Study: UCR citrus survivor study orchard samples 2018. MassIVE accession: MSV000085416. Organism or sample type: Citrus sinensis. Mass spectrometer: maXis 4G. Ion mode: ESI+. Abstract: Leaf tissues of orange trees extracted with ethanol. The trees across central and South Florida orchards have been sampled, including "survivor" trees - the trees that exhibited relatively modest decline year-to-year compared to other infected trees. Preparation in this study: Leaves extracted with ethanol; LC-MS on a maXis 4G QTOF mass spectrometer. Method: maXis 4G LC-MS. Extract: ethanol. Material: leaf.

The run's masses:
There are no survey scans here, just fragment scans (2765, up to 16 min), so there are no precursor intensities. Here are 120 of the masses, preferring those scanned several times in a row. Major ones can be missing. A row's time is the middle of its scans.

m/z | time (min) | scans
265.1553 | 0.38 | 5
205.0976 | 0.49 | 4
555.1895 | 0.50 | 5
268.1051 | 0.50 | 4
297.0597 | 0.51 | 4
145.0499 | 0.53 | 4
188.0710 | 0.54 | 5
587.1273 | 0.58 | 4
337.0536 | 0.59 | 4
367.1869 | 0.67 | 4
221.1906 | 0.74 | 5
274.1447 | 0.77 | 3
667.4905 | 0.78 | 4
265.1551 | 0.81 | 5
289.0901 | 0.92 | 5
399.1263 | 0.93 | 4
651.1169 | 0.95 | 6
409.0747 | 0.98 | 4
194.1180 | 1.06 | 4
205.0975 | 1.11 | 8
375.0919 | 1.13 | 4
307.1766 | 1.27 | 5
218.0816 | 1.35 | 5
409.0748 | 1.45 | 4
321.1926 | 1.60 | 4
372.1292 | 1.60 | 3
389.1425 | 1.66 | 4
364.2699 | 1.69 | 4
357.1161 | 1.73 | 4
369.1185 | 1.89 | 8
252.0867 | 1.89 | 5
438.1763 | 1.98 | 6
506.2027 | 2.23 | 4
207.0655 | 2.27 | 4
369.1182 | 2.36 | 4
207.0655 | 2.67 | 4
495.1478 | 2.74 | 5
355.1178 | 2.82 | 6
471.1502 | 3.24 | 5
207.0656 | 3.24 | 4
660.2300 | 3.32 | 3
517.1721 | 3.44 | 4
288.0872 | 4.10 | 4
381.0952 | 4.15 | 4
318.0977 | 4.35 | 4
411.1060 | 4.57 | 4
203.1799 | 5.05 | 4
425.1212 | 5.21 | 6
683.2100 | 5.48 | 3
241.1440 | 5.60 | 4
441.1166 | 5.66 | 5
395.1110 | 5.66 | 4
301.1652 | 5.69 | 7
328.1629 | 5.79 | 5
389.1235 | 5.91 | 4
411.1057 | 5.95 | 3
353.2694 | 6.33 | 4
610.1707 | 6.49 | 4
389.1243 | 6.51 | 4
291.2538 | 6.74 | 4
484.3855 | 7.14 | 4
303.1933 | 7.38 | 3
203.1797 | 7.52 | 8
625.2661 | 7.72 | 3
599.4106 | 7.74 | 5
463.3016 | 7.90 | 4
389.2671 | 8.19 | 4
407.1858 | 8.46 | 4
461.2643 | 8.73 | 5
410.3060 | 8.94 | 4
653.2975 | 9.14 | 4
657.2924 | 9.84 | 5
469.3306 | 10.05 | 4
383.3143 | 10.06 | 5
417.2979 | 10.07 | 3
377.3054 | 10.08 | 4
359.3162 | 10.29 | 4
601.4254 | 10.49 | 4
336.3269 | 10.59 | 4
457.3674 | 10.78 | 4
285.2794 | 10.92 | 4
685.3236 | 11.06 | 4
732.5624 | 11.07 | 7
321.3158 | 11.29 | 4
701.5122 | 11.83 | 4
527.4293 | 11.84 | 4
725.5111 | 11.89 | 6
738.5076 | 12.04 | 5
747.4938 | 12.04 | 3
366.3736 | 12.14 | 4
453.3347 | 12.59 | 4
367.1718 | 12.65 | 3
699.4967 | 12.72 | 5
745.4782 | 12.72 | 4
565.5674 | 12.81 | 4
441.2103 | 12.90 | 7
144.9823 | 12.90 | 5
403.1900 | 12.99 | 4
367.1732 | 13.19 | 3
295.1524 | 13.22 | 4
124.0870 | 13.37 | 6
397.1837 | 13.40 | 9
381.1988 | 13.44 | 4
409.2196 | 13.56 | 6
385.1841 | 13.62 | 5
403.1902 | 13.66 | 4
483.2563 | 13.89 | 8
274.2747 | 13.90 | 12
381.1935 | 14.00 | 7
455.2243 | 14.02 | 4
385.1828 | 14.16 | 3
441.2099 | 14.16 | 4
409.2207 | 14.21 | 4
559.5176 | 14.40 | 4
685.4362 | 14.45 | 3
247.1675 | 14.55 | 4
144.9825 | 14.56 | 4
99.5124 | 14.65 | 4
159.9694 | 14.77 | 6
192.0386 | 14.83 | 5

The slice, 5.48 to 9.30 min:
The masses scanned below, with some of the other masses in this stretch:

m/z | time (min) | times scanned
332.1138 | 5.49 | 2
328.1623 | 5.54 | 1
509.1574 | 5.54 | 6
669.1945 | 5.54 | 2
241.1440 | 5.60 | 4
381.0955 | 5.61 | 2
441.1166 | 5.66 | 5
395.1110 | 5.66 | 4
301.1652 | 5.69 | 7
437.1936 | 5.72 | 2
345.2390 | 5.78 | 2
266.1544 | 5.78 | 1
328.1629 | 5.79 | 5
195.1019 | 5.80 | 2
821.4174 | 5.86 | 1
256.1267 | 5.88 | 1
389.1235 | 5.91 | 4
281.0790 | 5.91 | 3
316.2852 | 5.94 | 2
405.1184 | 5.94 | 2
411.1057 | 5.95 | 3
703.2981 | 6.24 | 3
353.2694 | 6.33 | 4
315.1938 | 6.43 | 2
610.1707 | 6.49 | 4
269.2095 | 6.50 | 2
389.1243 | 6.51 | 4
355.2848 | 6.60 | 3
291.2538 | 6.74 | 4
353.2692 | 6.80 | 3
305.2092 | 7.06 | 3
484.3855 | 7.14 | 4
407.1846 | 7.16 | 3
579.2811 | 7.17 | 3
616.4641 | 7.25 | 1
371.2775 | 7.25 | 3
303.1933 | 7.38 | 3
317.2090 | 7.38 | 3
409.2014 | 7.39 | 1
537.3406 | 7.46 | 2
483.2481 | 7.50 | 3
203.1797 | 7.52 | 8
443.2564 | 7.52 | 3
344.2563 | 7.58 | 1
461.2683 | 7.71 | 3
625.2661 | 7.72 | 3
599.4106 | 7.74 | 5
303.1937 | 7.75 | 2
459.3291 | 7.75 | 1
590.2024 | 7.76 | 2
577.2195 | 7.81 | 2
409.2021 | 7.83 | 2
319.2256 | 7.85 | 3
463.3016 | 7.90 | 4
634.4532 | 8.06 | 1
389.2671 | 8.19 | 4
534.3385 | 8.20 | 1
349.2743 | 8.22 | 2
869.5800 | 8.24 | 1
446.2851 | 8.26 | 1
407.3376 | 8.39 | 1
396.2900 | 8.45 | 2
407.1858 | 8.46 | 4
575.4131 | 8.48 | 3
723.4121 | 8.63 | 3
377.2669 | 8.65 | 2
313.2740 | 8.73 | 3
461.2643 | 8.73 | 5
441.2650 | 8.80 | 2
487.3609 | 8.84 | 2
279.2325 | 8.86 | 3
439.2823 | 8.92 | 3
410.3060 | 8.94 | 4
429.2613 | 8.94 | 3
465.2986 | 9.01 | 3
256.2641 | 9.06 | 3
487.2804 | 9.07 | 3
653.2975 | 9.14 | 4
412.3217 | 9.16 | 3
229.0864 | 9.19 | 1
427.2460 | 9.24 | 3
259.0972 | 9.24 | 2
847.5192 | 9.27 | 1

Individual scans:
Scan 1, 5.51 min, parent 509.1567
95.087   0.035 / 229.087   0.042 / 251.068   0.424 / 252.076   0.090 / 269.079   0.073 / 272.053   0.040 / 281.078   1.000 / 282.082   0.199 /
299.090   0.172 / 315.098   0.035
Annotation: Best ion formula, uncertain: C29H26NaO7+. This scan alone may not settle the call.
Assigned peaks: 299.090 C15H16NaO5+; 281.078 C15H14NaO4+; 269.079 C14H14NaO4+; 251.068 C14H12NaO3+; 229.087 C14H13O3+

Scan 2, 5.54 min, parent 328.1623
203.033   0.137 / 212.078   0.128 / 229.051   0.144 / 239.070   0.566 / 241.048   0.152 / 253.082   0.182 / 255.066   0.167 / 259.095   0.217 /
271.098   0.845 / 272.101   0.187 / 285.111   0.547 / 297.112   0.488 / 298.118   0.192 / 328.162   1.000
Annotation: Probably not a sample metabolite as such: calcium adduct ion, CaC15H30NO2S+.

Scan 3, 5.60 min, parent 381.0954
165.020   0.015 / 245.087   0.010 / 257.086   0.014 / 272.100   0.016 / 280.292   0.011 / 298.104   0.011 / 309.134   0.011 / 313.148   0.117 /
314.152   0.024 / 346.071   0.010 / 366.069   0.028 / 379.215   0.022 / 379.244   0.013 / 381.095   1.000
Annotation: Best ion formula, uncertain: C19H18NaO7+. This scan alone may not settle the call.

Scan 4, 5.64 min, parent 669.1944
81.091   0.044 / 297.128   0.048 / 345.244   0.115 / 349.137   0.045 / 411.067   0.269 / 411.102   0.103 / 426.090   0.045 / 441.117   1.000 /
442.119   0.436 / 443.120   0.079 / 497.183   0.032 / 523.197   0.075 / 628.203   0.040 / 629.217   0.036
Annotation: Best ion formula, uncertain: C34H33N6O5S2+. This scan alone may not settle the call.

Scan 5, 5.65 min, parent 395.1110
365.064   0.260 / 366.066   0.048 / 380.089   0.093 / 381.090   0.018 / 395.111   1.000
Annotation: [M+Na]+ of C20H20O7; probably Tangeritin, COc1ccc(-c2cc(=O)c3c(OC)c(OC)c(OC)c(OC)c3o2)cc1 or a near isomer.
Candidates for C20H20O7 [M+Na]+, with the chance of each: Tangeritin, COc1ccc(-c2cc(=O)c3c(OC)c(OC)c(OC)c(OC)c3o2)cc1 40%; 5,6,7,8-tetramethoxy-2-(2-methoxyphenyl)chromen-4-one, COc1ccccc1-c1cc(=O)c2c(OC)c(OC)c(OC)c(OC)c2o1 5%; Sinensetin, COc1ccc(-c2cc(=O)c3c(OC)c(OC)c(OC)cc3o2)cc1OC 4%; not listed 51%
Assigned peaks: 395.111 precursor; 365.064 C18H14NaO7+ (loss of C2H6)

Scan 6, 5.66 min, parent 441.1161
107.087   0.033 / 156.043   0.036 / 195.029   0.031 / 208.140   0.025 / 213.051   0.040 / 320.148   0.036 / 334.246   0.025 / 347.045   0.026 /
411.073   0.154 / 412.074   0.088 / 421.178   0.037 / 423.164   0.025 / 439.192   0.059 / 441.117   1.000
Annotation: Best ion formula, uncertain: C21H22NaO9+.

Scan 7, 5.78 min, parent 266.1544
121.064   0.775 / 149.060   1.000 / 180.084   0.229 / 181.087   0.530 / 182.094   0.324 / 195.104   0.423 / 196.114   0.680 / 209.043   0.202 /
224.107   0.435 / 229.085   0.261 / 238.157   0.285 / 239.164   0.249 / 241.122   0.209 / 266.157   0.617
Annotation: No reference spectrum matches. Formula: undetermined. Neutral losses: C3H6 to 224.107.

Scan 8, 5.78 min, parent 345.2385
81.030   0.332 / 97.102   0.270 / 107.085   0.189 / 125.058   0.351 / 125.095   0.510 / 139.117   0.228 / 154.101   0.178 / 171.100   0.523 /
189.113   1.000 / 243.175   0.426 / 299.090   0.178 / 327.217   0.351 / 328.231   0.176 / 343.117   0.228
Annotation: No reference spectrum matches. Formula: undetermined. Low-mass fragments fit 97.102 C7H13+.

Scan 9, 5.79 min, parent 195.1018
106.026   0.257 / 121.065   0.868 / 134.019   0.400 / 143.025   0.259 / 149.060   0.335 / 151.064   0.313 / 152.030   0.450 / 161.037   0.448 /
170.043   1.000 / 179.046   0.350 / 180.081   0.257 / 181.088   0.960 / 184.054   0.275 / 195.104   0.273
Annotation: Best ion formula, uncertain: C11H15O3+. This scan alone may not settle the call. Much of the strong signal is not assigned to this ion.

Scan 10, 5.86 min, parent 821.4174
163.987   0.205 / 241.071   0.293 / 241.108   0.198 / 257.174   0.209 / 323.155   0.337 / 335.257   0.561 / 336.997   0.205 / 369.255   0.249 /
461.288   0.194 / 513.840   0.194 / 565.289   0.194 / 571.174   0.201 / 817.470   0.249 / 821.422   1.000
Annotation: Best ion formula, uncertain: C39H65O18+. This scan alone may not settle the call.

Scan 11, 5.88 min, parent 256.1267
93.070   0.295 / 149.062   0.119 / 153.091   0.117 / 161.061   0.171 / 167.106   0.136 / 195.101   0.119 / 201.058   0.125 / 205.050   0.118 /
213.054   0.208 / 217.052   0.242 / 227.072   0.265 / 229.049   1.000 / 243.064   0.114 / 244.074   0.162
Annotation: Best ion formula, uncertain: C13H19O5+. What was isolated is the M+1 isotope of that ion.

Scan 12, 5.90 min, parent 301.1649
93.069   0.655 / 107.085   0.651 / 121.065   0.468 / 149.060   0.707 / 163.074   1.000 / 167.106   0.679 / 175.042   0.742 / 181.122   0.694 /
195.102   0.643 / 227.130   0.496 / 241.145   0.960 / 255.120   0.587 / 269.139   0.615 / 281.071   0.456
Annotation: Best ion formula, uncertain: C15H25O6+.

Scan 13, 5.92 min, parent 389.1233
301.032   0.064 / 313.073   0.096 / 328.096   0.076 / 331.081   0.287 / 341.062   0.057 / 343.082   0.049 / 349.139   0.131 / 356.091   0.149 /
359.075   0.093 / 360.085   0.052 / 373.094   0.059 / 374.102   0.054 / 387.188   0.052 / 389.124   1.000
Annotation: Ion formula C20H21O8+; adduct and structure open. This scan alone may not settle the call.

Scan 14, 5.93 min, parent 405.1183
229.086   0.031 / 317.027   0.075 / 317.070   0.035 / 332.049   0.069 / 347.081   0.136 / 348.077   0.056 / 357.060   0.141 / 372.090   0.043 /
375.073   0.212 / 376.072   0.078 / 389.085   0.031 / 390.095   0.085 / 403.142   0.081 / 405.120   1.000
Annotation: Ion formula C20H21O9+; adduct and structure open. This scan alone may not settle the call.

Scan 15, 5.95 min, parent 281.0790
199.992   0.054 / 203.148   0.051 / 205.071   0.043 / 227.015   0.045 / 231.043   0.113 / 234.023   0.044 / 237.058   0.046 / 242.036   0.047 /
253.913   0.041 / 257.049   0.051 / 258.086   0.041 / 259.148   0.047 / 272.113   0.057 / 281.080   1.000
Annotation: Ion formula C15H14NaO4+; adduct and structure open. This ion alone may not settle the call.

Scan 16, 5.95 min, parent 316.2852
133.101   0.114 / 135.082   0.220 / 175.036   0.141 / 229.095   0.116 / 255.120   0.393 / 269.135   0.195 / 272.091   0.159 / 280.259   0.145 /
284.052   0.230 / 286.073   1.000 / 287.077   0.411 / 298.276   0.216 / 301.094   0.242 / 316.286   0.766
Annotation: Best ion formula, uncertain: C18H38NO3+. Much of the strong signal is not assigned to this ion.

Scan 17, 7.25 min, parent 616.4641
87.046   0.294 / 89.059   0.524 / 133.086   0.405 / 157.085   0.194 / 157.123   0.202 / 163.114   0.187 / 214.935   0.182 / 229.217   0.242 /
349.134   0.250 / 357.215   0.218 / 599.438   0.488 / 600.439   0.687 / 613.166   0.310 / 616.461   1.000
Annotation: Best ion formula, uncertain: C30H66NO11+.

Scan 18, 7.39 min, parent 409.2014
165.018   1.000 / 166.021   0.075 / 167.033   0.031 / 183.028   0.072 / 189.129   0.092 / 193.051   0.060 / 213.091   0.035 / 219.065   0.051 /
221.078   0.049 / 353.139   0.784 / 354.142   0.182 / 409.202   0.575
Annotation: Ion C25H29O5+, likely [M+H]+ of C25H28O5; structure open.
Candidates for C25H28O5 [M+H]+, with the chance of each: CC(C)=CCc1cc(C2COc3cc(O)c(CC=C(C)C)c(O)c3C2=O)ccc1O 15%; Euchrenone a16, CC(C)=CCc1c(O)cc(O)c2c1OC(c1ccc3c(c1)CCC(C)(C)O3)CC2=O 7%; Euchrestaflavanone A, CC(C)=CCc1cc(C2CC(=O)c3c(O)cc(O)c(CC=C(C)C)c3O2)ccc1O 7%; not listed 71%
Assigned peaks: 409.202 precursor; 353.139 C21H21O5+ (loss of C4H8); 219.065 C12H11O4+; 165.018 C8H5O4+

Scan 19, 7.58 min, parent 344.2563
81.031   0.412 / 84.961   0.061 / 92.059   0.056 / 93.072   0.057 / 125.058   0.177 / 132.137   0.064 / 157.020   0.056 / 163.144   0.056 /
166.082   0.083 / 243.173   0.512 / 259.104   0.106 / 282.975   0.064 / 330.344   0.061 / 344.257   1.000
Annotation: Ion formula C20H35NNaO2+; adduct and structure open. This ion alone may not settle the call.
Assigned peaks: 344.257 precursor; 243.173 C15H24NaO+; 125.058 C5H10NaO2+; 81.031 C3H6NaO+

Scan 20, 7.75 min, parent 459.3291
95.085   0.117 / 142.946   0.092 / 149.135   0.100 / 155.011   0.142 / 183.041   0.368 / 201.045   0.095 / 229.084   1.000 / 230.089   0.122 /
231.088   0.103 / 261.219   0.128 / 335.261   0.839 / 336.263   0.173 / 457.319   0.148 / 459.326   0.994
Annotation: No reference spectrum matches. Formula: undetermined.

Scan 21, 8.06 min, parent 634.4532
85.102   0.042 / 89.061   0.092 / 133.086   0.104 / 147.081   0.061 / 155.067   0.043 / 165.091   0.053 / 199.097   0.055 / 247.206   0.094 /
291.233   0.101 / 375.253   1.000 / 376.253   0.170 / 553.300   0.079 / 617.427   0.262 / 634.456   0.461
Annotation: Best ion formula, uncertain: C33H64NO10+.

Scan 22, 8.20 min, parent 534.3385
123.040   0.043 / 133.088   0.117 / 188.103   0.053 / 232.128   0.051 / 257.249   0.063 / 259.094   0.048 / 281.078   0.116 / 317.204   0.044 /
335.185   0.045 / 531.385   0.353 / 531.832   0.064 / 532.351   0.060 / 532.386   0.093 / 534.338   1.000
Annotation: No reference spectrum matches. Formula: undetermined.

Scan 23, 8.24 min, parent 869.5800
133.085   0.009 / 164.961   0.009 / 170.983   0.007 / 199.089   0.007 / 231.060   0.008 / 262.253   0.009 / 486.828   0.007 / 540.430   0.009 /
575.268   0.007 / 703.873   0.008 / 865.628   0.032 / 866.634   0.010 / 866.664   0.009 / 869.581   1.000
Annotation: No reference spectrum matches. Formula: undetermined.

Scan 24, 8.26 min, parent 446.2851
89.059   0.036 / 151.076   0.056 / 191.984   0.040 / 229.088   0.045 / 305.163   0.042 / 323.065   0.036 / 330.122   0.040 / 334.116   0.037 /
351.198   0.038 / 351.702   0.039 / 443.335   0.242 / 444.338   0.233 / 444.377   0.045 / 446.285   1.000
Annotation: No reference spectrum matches. Formula: undetermined. Low-mass fragments fit 151.076 C9H11O2+.

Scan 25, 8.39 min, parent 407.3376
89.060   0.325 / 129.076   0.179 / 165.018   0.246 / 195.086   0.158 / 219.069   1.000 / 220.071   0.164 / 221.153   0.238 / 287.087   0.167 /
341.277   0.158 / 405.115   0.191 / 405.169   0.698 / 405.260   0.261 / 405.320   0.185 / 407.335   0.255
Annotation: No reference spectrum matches. Formula: undetermined.

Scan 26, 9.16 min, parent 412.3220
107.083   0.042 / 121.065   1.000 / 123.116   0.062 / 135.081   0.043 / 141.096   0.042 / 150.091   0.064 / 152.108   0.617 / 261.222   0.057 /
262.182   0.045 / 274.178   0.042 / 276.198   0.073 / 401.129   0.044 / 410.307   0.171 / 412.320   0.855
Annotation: Ion formula C27H42NO2+; adduct and structure open.
Assigned peaks: 412.320 precursor; 261.222 C18H29O+; 152.108 C9H14NO+; 150.091 C9H12NO+; 135.081 C9H11O+; 123.116 C9H15+; 121.065 C8H9O+

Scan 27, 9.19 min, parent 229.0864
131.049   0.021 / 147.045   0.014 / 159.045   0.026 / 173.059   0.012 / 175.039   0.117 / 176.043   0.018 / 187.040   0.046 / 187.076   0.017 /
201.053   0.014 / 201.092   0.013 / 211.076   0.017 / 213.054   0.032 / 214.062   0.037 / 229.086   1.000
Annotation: Ion formula C14H13O3+; adduct and structure open.
Assigned peaks: 229.086 precursor; 214.062 C13H10O3+•; 213.054 C13H9O3+ (loss of CH4); 211.076 C14H11O2+ (loss of H2O); 201.092 C13H13O2+ (loss of CO); 187.076 C12H11O2+ (loss of C2H2O); 187.040 C11H7O3+ (loss of C3H6); 175.039 C10H7O3+ (loss of C4H6); 173.059 C11H9O2+ (loss of C3H4O); 159.045 C10H7O2+ (loss of C4H6O); 147.045 C9H7O2+ (loss of C5H6O); 131.049 C9H7O+ (loss of C5H6O2)

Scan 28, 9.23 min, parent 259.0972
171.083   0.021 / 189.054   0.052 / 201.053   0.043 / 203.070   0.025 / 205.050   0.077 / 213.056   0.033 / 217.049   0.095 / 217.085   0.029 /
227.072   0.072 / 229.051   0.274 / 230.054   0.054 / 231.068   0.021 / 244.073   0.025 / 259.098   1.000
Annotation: Ion C15H15O4+, likely [M+H]+ of C15H14O4; structure open.
Candidates for C15H14O4 [M+H]+, with the chance of each: Xanthoxyletin, COc1c2c(cc3oc(=O)ccc13)OC(C)(C)C=C2 24%; 5-Methoxyseselin, COc1cc2c(c3oc(=O)ccc13)C=CC(C)(C)O2 7%; not listed 69%
Assigned peaks: 259.098 precursor; 229.051 C13H9O4+ (loss of C2H6); 217.085 C13H13O3+ (loss of C2H2O); 217.049 C12H9O4+ (loss of C3H6); 213.056 C13H9O3+ (loss of C2H6O); 205.050 C11H9O4+ (loss of C4H6); 203.070 C12H11O3+ (loss of C3H4O); 189.054 C11H9O3+ (loss of C4H6O)

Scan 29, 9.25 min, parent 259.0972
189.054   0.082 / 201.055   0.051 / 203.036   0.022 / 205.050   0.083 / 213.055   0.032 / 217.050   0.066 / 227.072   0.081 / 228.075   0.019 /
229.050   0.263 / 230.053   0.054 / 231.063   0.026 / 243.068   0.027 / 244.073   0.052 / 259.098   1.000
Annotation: Ion C15H15O4+, likely [M+H]+ of C15H14O4; structure open.
Candidates for C15H14O4 [M+H]+, with the chance of each: Xanthoxyletin, COc1c2c(cc3oc(=O)ccc13)OC(C)(C)C=C2 24%; 5-Methoxyseselin, COc1cc2c(c3oc(=O)ccc13)C=CC(C)(C)O2 7%; not listed 69%
Assigned peaks: 259.098 precursor; 244.073 C14H12O4+•; 229.050 C13H9O4+ (loss of C2H6); 217.050 C12H9O4+ (loss of C3H6); 213.055 C13H9O3+ (loss of C2H6O); 205.050 C11H9O4+ (loss of C4H6); 201.055 C12H9O3+ (loss of C3H6O); 189.054 C11H9O3+ (loss of C4H6O)

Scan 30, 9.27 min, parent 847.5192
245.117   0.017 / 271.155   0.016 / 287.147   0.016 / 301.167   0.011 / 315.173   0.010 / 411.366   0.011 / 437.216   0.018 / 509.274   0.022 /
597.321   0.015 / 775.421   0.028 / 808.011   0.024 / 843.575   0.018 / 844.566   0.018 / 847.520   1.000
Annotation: Best ion formula, uncertain: C45H76NaO13+.

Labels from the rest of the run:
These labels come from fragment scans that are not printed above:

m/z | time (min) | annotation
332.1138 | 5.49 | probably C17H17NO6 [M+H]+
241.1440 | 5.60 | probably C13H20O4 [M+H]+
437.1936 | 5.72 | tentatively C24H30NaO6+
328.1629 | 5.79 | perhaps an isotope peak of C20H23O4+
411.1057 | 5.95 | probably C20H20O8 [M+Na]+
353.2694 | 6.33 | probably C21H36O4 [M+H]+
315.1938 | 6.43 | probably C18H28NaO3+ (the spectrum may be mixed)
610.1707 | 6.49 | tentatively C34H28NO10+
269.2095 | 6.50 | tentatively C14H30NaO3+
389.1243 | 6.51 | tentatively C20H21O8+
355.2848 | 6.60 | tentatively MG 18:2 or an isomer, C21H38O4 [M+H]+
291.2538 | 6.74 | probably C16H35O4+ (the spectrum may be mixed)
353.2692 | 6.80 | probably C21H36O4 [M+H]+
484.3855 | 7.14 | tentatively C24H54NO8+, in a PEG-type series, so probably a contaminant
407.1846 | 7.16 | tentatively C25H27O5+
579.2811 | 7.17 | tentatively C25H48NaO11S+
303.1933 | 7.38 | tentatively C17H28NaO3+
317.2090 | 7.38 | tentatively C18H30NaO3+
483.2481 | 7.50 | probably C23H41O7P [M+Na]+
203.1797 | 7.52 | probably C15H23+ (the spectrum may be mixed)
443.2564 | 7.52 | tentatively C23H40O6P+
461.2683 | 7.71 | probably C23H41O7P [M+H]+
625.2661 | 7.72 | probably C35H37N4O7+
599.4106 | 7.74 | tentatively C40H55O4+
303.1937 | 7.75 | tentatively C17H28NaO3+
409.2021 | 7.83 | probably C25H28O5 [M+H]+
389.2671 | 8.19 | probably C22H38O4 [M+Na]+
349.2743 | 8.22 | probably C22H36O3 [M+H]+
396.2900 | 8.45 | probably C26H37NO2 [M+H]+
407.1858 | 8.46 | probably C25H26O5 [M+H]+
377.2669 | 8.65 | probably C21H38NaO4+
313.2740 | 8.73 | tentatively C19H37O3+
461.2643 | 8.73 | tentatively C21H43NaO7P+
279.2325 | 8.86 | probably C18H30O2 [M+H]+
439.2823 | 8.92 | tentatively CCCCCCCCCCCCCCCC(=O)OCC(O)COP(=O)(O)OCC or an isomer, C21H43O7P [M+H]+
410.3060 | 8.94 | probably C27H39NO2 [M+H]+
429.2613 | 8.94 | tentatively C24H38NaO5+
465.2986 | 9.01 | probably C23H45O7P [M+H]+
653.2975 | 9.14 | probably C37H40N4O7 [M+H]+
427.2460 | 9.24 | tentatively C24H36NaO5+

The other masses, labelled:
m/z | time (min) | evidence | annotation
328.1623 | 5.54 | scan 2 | probably a calcium adduct ion
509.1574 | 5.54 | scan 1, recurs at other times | tentatively C29H26NaO7+ (perhaps background, or a peak's tail)
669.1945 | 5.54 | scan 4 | tentatively C34H33N6O5S2+
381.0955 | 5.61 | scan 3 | tentatively C19H18NaO7+
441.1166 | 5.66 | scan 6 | tentatively C21H22NaO9+
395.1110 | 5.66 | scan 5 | likely Tangeritin or an isomer, C20H20O7 [M+Na]+
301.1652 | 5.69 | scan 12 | tentatively C15H25O6+
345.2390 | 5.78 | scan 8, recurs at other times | unknown (perhaps background, or a peak's tail)
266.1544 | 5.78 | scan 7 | unknown
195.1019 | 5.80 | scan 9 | tentatively C11H15O3+ (the spectrum may be mixed)
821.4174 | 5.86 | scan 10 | tentatively C39H65O18+
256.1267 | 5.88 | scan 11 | perhaps an isotope peak of C13H19O5+
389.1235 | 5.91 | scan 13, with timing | probably [M+H]+ of the molecule that gives 411.1057 (C20H20O8)
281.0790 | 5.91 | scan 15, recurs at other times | probably C15H14NaO4+ (perhaps background, or a peak's tail)
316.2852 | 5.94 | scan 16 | tentatively C18H38NO3+ (the spectrum may be mixed)
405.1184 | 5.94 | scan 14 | probably C20H21O9+
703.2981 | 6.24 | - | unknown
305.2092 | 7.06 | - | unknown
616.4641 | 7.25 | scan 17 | tentatively C30H66NO11+, in a PEG-type series, so probably a contaminant
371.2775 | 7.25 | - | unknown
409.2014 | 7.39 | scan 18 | probably C25H28O5 [M+H]+
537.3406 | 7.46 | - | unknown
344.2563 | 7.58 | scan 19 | probably C20H35NNaO2+
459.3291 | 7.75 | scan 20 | unknown
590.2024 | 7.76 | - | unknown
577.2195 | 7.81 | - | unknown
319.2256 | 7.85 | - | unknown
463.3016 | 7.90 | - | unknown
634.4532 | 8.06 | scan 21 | tentatively C33H64NO10+
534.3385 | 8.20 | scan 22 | unknown
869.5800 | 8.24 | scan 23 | unknown
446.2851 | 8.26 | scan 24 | unknown
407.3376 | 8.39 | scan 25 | unknown
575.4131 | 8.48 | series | probably an ethoxylated polymer, one of a series 44.026 Da apart in neutral mass
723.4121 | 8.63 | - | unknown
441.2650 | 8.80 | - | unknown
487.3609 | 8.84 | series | probably an ethoxylated polymer, one of a series 44.026 Da apart in neutral mass
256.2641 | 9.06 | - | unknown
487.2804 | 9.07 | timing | probably [M+Na]+ of the molecule that gives 465.2986 (C23H45O7P)
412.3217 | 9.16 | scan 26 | C27H42NO2+
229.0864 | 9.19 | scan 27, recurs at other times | C14H13O3+ (perhaps background, or a peak's tail)
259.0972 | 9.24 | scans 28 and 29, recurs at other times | probably C15H14O4 [M+H]+ (perhaps background, or a peak's tail)
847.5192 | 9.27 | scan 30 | tentatively C45H76NaO13+

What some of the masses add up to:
- At 5.95 min, 2 masses probably come from one molecule, C20H20O8: 411.1057 [M+Na]+ and 389.1235 [M+H]+.
- At 9.01 min, 2 masses probably come from one molecule, C23H45O7P: 465.2986 [M+H]+ and 487.2804 [M+Na]+.